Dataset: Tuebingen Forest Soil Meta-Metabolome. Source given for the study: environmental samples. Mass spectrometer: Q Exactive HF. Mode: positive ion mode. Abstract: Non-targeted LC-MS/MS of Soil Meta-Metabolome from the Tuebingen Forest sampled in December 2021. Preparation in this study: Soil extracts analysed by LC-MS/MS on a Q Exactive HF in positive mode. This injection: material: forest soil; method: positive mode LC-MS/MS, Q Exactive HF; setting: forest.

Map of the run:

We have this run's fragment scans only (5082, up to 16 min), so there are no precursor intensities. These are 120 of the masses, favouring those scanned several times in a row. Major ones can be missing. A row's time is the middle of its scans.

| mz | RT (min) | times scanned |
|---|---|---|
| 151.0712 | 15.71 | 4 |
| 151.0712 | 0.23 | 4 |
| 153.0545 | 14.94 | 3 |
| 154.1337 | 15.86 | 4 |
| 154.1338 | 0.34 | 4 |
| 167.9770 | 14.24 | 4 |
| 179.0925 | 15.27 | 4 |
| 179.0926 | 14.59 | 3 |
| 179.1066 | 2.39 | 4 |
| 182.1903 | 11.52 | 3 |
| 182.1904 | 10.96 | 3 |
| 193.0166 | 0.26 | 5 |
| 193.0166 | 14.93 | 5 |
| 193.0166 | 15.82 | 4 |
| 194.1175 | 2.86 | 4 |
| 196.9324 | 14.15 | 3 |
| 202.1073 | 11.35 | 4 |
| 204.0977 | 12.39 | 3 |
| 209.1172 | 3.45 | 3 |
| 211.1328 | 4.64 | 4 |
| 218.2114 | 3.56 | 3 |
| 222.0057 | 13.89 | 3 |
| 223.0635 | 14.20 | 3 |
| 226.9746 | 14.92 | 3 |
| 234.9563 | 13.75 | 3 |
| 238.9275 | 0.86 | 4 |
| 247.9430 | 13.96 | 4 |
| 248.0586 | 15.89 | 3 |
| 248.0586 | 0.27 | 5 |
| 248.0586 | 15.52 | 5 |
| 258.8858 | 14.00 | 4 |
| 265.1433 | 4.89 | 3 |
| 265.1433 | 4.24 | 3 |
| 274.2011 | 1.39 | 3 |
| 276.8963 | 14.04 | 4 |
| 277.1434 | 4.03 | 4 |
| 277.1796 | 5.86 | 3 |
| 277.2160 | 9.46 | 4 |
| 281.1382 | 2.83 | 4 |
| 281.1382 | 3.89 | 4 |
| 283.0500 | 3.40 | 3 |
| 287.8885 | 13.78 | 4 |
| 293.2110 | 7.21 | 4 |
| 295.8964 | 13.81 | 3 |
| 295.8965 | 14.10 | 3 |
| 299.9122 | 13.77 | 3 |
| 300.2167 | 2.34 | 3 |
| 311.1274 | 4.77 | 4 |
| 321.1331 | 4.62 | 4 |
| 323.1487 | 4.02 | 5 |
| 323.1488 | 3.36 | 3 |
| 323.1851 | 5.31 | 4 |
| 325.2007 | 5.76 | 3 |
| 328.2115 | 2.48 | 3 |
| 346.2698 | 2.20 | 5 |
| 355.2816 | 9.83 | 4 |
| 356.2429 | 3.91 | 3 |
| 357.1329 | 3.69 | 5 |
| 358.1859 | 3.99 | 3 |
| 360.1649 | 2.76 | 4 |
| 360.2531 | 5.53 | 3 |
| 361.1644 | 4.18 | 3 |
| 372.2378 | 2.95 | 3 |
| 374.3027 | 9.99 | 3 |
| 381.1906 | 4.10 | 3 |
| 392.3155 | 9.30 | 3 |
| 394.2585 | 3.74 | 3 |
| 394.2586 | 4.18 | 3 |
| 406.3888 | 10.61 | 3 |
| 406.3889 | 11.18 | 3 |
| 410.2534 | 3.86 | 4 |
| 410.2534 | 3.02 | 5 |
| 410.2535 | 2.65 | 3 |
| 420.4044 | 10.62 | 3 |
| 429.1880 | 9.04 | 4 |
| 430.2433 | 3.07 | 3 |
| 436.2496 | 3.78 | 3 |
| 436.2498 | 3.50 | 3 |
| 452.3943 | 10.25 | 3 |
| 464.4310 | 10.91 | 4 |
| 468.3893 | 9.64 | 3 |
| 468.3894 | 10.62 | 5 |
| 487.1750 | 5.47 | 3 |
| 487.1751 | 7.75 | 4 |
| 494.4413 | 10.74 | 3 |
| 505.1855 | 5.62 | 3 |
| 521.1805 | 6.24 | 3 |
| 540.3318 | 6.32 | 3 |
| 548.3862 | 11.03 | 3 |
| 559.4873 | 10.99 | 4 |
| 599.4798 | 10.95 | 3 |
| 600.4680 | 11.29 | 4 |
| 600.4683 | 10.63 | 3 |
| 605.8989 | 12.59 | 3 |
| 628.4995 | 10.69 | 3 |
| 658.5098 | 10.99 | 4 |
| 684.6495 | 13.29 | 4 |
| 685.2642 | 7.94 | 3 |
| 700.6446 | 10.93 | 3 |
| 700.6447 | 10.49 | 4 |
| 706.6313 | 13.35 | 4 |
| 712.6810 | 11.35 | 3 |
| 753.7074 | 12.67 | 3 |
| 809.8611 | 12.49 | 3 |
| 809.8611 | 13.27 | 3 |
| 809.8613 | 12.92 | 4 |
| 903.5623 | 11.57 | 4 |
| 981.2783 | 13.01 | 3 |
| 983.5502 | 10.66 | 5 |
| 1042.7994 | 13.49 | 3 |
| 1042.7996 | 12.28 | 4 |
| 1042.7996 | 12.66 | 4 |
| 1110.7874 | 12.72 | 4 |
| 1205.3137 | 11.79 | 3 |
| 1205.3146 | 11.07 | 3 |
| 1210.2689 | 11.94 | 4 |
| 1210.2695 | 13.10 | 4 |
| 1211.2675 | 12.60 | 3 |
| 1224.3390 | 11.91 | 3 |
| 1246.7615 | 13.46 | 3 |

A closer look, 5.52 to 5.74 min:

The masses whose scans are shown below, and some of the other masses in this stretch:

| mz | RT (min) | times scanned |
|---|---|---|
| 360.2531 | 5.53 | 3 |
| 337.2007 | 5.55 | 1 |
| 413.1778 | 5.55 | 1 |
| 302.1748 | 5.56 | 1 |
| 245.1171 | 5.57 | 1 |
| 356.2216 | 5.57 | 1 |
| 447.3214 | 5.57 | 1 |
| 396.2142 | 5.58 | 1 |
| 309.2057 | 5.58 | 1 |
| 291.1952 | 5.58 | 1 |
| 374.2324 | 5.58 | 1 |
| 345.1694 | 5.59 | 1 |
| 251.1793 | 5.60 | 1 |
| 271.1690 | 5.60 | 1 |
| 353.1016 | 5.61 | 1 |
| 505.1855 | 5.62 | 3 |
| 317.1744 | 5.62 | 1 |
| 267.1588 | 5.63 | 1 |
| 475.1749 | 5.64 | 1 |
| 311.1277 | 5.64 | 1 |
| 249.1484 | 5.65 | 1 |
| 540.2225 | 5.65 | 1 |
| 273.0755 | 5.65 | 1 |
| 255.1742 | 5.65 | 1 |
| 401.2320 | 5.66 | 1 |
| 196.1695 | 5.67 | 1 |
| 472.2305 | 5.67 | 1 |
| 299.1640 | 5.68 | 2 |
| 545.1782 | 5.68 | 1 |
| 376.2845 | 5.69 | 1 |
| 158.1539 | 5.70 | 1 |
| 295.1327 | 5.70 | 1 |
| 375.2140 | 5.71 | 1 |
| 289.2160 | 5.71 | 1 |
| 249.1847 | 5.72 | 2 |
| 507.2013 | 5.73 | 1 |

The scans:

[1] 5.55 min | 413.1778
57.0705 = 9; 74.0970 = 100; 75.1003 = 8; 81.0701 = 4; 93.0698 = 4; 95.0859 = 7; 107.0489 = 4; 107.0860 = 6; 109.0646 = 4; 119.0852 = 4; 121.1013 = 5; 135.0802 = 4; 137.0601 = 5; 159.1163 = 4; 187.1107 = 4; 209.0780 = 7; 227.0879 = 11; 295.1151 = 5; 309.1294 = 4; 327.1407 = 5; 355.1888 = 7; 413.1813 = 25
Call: Fragments with one fitting formula: 137.0601 C8H9O2+, 107.0860 C8H11+, 95.0859 C7H11+, 74.0970 C4H12N+. No confident formula. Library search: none.

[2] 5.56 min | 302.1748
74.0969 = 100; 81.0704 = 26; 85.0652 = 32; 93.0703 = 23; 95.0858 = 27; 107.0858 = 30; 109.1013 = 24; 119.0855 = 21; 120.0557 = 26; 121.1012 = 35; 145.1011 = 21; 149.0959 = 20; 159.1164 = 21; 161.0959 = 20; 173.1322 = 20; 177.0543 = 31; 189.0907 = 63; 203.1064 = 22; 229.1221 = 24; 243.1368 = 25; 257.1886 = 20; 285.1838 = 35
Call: Precursor loses C5H7NO3 to 173.1322. Best ion formula, uncertain: C18H24NO3+.

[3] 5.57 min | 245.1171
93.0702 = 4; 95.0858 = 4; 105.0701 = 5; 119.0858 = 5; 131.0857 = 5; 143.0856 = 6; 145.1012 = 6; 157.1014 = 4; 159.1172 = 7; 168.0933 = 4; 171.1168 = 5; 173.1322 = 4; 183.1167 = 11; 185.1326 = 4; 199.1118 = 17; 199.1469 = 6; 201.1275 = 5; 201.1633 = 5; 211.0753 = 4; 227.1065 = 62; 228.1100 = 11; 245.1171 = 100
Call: Ion formula C15H17O3+; adduct and structure open.

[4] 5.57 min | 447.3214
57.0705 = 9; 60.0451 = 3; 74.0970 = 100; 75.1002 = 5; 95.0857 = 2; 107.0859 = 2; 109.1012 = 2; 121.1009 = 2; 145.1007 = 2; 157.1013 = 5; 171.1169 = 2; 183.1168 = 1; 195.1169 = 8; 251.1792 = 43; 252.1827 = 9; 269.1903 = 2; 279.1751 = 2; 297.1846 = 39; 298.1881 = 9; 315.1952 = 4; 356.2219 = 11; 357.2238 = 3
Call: Fragments with one fitting formula: 74.0970 C4H12N+. Tentative formulas, best first: C26H43N2O4+ 0.26. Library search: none.

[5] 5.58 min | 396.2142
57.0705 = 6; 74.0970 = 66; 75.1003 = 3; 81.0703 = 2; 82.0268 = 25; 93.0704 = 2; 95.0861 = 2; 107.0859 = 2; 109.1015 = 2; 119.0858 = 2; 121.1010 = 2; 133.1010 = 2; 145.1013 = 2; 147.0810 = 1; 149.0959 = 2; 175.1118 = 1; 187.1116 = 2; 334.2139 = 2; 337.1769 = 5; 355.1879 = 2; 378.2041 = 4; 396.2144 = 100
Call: Ion C22H31NNaO4+, likely [M+Na]+ of C22H31NO4; structure open.

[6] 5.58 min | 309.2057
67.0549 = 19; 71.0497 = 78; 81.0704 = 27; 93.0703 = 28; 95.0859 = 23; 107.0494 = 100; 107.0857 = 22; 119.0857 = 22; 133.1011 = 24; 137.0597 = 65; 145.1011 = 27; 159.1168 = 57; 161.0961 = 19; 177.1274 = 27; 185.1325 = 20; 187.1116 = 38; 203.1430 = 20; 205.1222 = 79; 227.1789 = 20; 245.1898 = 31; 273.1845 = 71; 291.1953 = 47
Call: Ion formula C18H29O4+; adduct and structure open.

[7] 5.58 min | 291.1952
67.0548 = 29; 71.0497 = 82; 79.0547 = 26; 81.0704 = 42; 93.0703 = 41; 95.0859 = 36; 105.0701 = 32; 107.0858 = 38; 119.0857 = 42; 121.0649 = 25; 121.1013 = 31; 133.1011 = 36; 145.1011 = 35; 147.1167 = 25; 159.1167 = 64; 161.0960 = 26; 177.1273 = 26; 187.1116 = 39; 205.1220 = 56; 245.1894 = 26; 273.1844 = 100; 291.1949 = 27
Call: Precursor loses H2O to 273.1844, CH2O2 to 245.1894. Ion formula C18H27O3+; adduct and structure open.

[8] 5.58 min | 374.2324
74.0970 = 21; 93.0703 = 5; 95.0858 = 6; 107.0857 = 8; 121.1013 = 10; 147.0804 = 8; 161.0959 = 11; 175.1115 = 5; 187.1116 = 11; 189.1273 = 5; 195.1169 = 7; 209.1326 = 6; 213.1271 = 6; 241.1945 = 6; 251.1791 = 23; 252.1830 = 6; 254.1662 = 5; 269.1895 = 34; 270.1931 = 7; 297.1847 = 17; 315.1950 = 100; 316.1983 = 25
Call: Best ion formula, uncertain: C22H32NO4+.

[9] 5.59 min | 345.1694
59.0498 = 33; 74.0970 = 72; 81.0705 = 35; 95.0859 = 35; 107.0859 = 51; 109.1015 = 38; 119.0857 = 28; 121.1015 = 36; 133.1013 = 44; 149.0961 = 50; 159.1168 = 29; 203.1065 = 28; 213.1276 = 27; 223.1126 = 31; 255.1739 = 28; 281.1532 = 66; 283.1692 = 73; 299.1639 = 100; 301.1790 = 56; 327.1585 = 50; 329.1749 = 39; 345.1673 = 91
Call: Precursor loses H2O to 327.1585, CH2O2 to 299.1639, CH2O2 + H2O to 281.1532, C5H8O4 to 213.1276. Fragments with one fitting formula: 109.1015 C8H13+, 107.0859 C8H11+, 95.0859 C7H11+, 81.0705 C6H9+, 74.0970 C4H12N+. No confident formula. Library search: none.

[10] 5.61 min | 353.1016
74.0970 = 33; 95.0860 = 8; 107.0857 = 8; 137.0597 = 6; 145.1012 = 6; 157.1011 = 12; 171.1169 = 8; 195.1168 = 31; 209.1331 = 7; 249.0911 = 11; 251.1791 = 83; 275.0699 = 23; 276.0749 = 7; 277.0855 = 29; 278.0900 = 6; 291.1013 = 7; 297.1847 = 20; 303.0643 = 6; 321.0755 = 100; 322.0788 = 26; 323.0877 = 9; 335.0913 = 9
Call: Precursor loses CH4O to 321.0755. Ion C20H17O6+, likely [M+H]+ of C20H16O6; structure open.

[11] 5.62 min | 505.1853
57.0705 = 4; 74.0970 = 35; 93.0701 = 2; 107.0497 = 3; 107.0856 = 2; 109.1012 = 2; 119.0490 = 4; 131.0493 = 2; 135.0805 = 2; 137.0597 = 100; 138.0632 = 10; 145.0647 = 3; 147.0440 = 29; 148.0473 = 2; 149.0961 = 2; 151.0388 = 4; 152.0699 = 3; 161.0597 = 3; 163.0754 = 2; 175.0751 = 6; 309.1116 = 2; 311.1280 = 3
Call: Best ion formula, uncertain: C29H29O8+. This ion alone may not settle the call.

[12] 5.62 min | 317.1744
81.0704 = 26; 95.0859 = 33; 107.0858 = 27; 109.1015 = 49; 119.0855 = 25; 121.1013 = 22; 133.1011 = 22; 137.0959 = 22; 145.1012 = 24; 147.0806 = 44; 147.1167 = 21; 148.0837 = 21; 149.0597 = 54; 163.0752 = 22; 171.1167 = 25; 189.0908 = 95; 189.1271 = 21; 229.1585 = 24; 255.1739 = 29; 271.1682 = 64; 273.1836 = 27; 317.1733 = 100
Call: Precursor loses C6H10O4 to 171.1167. Fragments with one fitting formula: 119.0855 C9H11+, 109.1015 C8H13+, 107.0858 C8H11+, 95.0859 C7H11+, 81.0704 C6H9+. No confident formula. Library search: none.

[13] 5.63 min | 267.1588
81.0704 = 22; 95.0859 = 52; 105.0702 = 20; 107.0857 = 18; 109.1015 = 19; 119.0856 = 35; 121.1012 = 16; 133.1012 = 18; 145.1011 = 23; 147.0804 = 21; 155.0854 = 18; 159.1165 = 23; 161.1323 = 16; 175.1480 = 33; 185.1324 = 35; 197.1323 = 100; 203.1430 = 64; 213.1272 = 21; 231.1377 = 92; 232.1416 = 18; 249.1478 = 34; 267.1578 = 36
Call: Precursor loses H2O to 249.1478, 2 H2O to 231.1377, 3 H2O to 213.1272, CH2O2 + H2O to 203.1430. Ion formula C15H23O4+; adduct and structure open.

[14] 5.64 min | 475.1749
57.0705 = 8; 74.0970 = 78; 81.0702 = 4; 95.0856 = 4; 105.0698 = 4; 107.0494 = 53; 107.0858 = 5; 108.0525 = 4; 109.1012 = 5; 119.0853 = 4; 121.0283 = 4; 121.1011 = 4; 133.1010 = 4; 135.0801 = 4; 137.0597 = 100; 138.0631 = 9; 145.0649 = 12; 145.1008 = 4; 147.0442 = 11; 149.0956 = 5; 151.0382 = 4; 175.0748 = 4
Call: Fragments with one fitting formula: 107.0858 C8H11+, 107.0494 C7H7O+, 74.0970 C4H12N+. No confident formula. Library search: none.

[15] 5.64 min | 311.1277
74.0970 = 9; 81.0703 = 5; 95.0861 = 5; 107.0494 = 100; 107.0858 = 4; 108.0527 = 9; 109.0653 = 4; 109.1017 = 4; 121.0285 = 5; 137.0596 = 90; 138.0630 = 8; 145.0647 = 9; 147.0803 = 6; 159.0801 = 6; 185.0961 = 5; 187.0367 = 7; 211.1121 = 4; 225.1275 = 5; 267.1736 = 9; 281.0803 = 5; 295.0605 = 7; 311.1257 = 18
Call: Ion formula C19H19O4+; adduct and structure open.

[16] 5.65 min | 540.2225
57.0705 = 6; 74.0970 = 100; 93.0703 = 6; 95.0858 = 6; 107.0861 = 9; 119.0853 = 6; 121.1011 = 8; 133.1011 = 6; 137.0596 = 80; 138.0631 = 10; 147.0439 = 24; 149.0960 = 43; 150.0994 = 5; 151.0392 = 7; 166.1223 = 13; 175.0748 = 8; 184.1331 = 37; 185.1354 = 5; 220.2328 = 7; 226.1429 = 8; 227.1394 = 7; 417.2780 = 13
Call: Fragments with one fitting formula: 119.0853 C9H11+, 107.0861 C8H11+, 95.0858 C7H11+, 93.0703 C7H9+, 74.0970 C4H12N+. No confident formula. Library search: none.

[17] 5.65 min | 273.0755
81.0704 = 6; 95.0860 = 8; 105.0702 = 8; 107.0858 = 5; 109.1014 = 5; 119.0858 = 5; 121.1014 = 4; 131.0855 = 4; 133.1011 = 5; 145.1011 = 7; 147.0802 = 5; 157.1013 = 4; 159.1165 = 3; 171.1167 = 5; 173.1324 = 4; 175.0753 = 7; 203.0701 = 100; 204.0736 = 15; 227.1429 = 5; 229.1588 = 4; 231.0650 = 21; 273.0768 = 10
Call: Precursor loses C2H2O to 231.0650. Best ion formula, uncertain: C15H13O5+.

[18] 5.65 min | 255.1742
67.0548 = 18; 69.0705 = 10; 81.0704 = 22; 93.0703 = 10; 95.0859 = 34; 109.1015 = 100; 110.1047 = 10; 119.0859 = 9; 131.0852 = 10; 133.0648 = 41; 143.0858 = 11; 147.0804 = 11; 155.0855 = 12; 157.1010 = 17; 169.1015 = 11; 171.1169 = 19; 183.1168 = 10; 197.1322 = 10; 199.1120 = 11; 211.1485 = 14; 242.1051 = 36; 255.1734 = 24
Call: Ion formula C18H23O+; adduct and structure open.

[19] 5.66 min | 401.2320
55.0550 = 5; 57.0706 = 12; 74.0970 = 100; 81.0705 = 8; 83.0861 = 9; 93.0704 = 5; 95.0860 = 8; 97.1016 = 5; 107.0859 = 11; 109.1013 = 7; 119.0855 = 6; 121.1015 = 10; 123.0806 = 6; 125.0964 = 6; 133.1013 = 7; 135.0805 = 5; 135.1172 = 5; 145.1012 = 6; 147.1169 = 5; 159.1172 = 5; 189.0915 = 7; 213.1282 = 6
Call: Best ion formula, uncertain: C24H33O5+. Some main peaks are unassigned, so the spectrum may be mixed.

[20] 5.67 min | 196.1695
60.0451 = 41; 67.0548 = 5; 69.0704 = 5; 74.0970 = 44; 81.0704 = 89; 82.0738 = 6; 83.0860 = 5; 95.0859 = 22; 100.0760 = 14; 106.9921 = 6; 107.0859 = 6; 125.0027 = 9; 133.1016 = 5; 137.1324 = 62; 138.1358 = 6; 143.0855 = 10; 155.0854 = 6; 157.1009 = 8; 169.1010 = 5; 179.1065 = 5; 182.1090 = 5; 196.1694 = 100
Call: Ion C12H22NO+, likely [M+H]+ of C12H21NO; structure open.

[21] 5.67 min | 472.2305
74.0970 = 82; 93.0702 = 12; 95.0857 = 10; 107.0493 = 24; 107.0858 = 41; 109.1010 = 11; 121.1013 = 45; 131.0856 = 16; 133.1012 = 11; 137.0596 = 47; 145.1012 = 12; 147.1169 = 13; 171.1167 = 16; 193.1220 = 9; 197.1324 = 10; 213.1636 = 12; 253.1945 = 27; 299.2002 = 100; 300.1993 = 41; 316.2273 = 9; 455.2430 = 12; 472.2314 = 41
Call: Fragments with one fitting formula: 171.1167 C13H15+, 107.0858 C8H11+, 107.0493 C7H7O+, 93.0702 C7H9+, 74.0970 C4H12N+. Tentative formulas, best first: C30H34NO2S+ 0.09. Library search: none.

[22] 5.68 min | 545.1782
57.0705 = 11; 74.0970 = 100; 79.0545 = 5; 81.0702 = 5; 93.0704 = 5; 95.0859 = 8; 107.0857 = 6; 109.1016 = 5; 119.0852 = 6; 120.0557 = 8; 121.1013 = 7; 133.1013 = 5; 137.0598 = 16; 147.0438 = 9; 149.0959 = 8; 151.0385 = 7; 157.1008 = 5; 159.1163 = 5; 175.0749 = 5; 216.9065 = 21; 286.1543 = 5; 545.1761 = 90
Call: Fragments with one fitting formula: 137.0598 C8H9O2+, 120.0557 C6H6N3+, 107.0857 C8H11+, 95.0859 C7H11+, 74.0970 C4H12N+. No confident formula. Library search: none.

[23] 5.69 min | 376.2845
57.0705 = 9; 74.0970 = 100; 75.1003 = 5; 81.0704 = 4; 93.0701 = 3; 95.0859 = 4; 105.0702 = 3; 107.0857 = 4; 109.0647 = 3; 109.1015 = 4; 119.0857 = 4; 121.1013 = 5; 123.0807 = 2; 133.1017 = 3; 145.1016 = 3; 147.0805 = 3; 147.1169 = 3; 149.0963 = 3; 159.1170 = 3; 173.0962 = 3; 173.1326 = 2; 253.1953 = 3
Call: Ion formula C23H38NO3+; adduct and structure open.

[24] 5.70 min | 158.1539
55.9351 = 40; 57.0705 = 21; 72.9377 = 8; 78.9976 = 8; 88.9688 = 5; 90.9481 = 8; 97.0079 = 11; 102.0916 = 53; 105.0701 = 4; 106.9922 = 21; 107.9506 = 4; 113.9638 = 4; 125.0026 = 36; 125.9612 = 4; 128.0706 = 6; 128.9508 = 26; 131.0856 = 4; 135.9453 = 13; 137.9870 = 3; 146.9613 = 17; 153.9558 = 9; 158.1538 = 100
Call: Precursor loses C4H8 to 102.0916. Ion C9H20NO+, likely [M+H]+ of C9H19NO; structure open.

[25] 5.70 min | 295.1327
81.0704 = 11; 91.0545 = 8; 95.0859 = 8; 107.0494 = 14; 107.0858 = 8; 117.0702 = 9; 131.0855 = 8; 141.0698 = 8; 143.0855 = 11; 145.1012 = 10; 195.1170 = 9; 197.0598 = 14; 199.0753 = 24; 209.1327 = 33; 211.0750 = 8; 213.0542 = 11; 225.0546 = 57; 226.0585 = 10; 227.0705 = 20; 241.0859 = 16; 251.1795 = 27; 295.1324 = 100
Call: Ion formula C19H19O3+; adduct and structure open.

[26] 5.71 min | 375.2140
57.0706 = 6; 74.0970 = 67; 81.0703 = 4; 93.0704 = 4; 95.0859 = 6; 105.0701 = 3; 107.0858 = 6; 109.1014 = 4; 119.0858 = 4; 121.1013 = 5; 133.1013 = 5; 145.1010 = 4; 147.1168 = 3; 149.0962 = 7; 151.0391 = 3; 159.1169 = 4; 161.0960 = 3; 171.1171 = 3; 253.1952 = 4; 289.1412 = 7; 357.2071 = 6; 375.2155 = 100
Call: Ion C20H32NaO5+, likely [M+Na]+ of C20H32O5; structure open.

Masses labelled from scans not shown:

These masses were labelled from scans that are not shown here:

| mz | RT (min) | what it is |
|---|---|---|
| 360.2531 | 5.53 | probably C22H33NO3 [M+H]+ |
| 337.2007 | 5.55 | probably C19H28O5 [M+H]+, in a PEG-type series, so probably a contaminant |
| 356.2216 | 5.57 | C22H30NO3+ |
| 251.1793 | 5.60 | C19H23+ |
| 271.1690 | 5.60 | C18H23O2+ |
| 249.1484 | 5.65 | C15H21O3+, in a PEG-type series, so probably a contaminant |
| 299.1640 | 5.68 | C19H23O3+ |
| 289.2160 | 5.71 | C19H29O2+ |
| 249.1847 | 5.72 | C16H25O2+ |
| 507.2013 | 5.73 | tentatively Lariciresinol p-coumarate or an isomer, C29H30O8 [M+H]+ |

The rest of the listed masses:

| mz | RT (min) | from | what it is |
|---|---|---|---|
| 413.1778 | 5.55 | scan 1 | not assigned |
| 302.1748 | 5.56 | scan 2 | tentatively C18H24NO3+ |
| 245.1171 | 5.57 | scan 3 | C15H17O3+ |
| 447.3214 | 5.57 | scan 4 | not assigned |
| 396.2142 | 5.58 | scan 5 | probably C22H31NO4 [M+Na]+ |
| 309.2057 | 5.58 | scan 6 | C18H29O4+ |
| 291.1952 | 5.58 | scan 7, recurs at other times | C18H27O3+ (perhaps background, or a peak's tail) |
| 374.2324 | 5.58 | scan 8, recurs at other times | tentatively C22H32NO4+ (perhaps background, or a peak's tail) |
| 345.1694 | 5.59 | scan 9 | not assigned |
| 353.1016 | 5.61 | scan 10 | probably C20H16O6 [M+H]+ |
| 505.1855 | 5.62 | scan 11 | tentatively C29H29O8+ |
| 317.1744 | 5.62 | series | probably an ethoxylated polymer, in a series with steps of C2H4O |
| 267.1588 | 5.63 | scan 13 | C15H23O4+ |
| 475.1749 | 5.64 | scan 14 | not assigned |
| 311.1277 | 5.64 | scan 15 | C19H19O4+ |
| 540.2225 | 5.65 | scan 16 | not assigned |
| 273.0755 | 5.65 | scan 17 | tentatively C15H13O5+ |
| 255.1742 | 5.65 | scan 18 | C18H23O+ |
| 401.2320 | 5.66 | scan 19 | tentatively C24H33O5+ (the spectrum may be mixed) |
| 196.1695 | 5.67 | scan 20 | probably C12H21NO [M+H]+ |
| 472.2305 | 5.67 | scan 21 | not assigned |
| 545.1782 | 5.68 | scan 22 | not assigned |
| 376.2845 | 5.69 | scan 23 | C23H38NO3+ |
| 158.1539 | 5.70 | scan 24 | probably C9H19NO [M+H]+ |
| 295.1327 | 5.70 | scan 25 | C19H19O3+ |
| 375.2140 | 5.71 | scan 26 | probably C20H32O5 [M+Na]+ |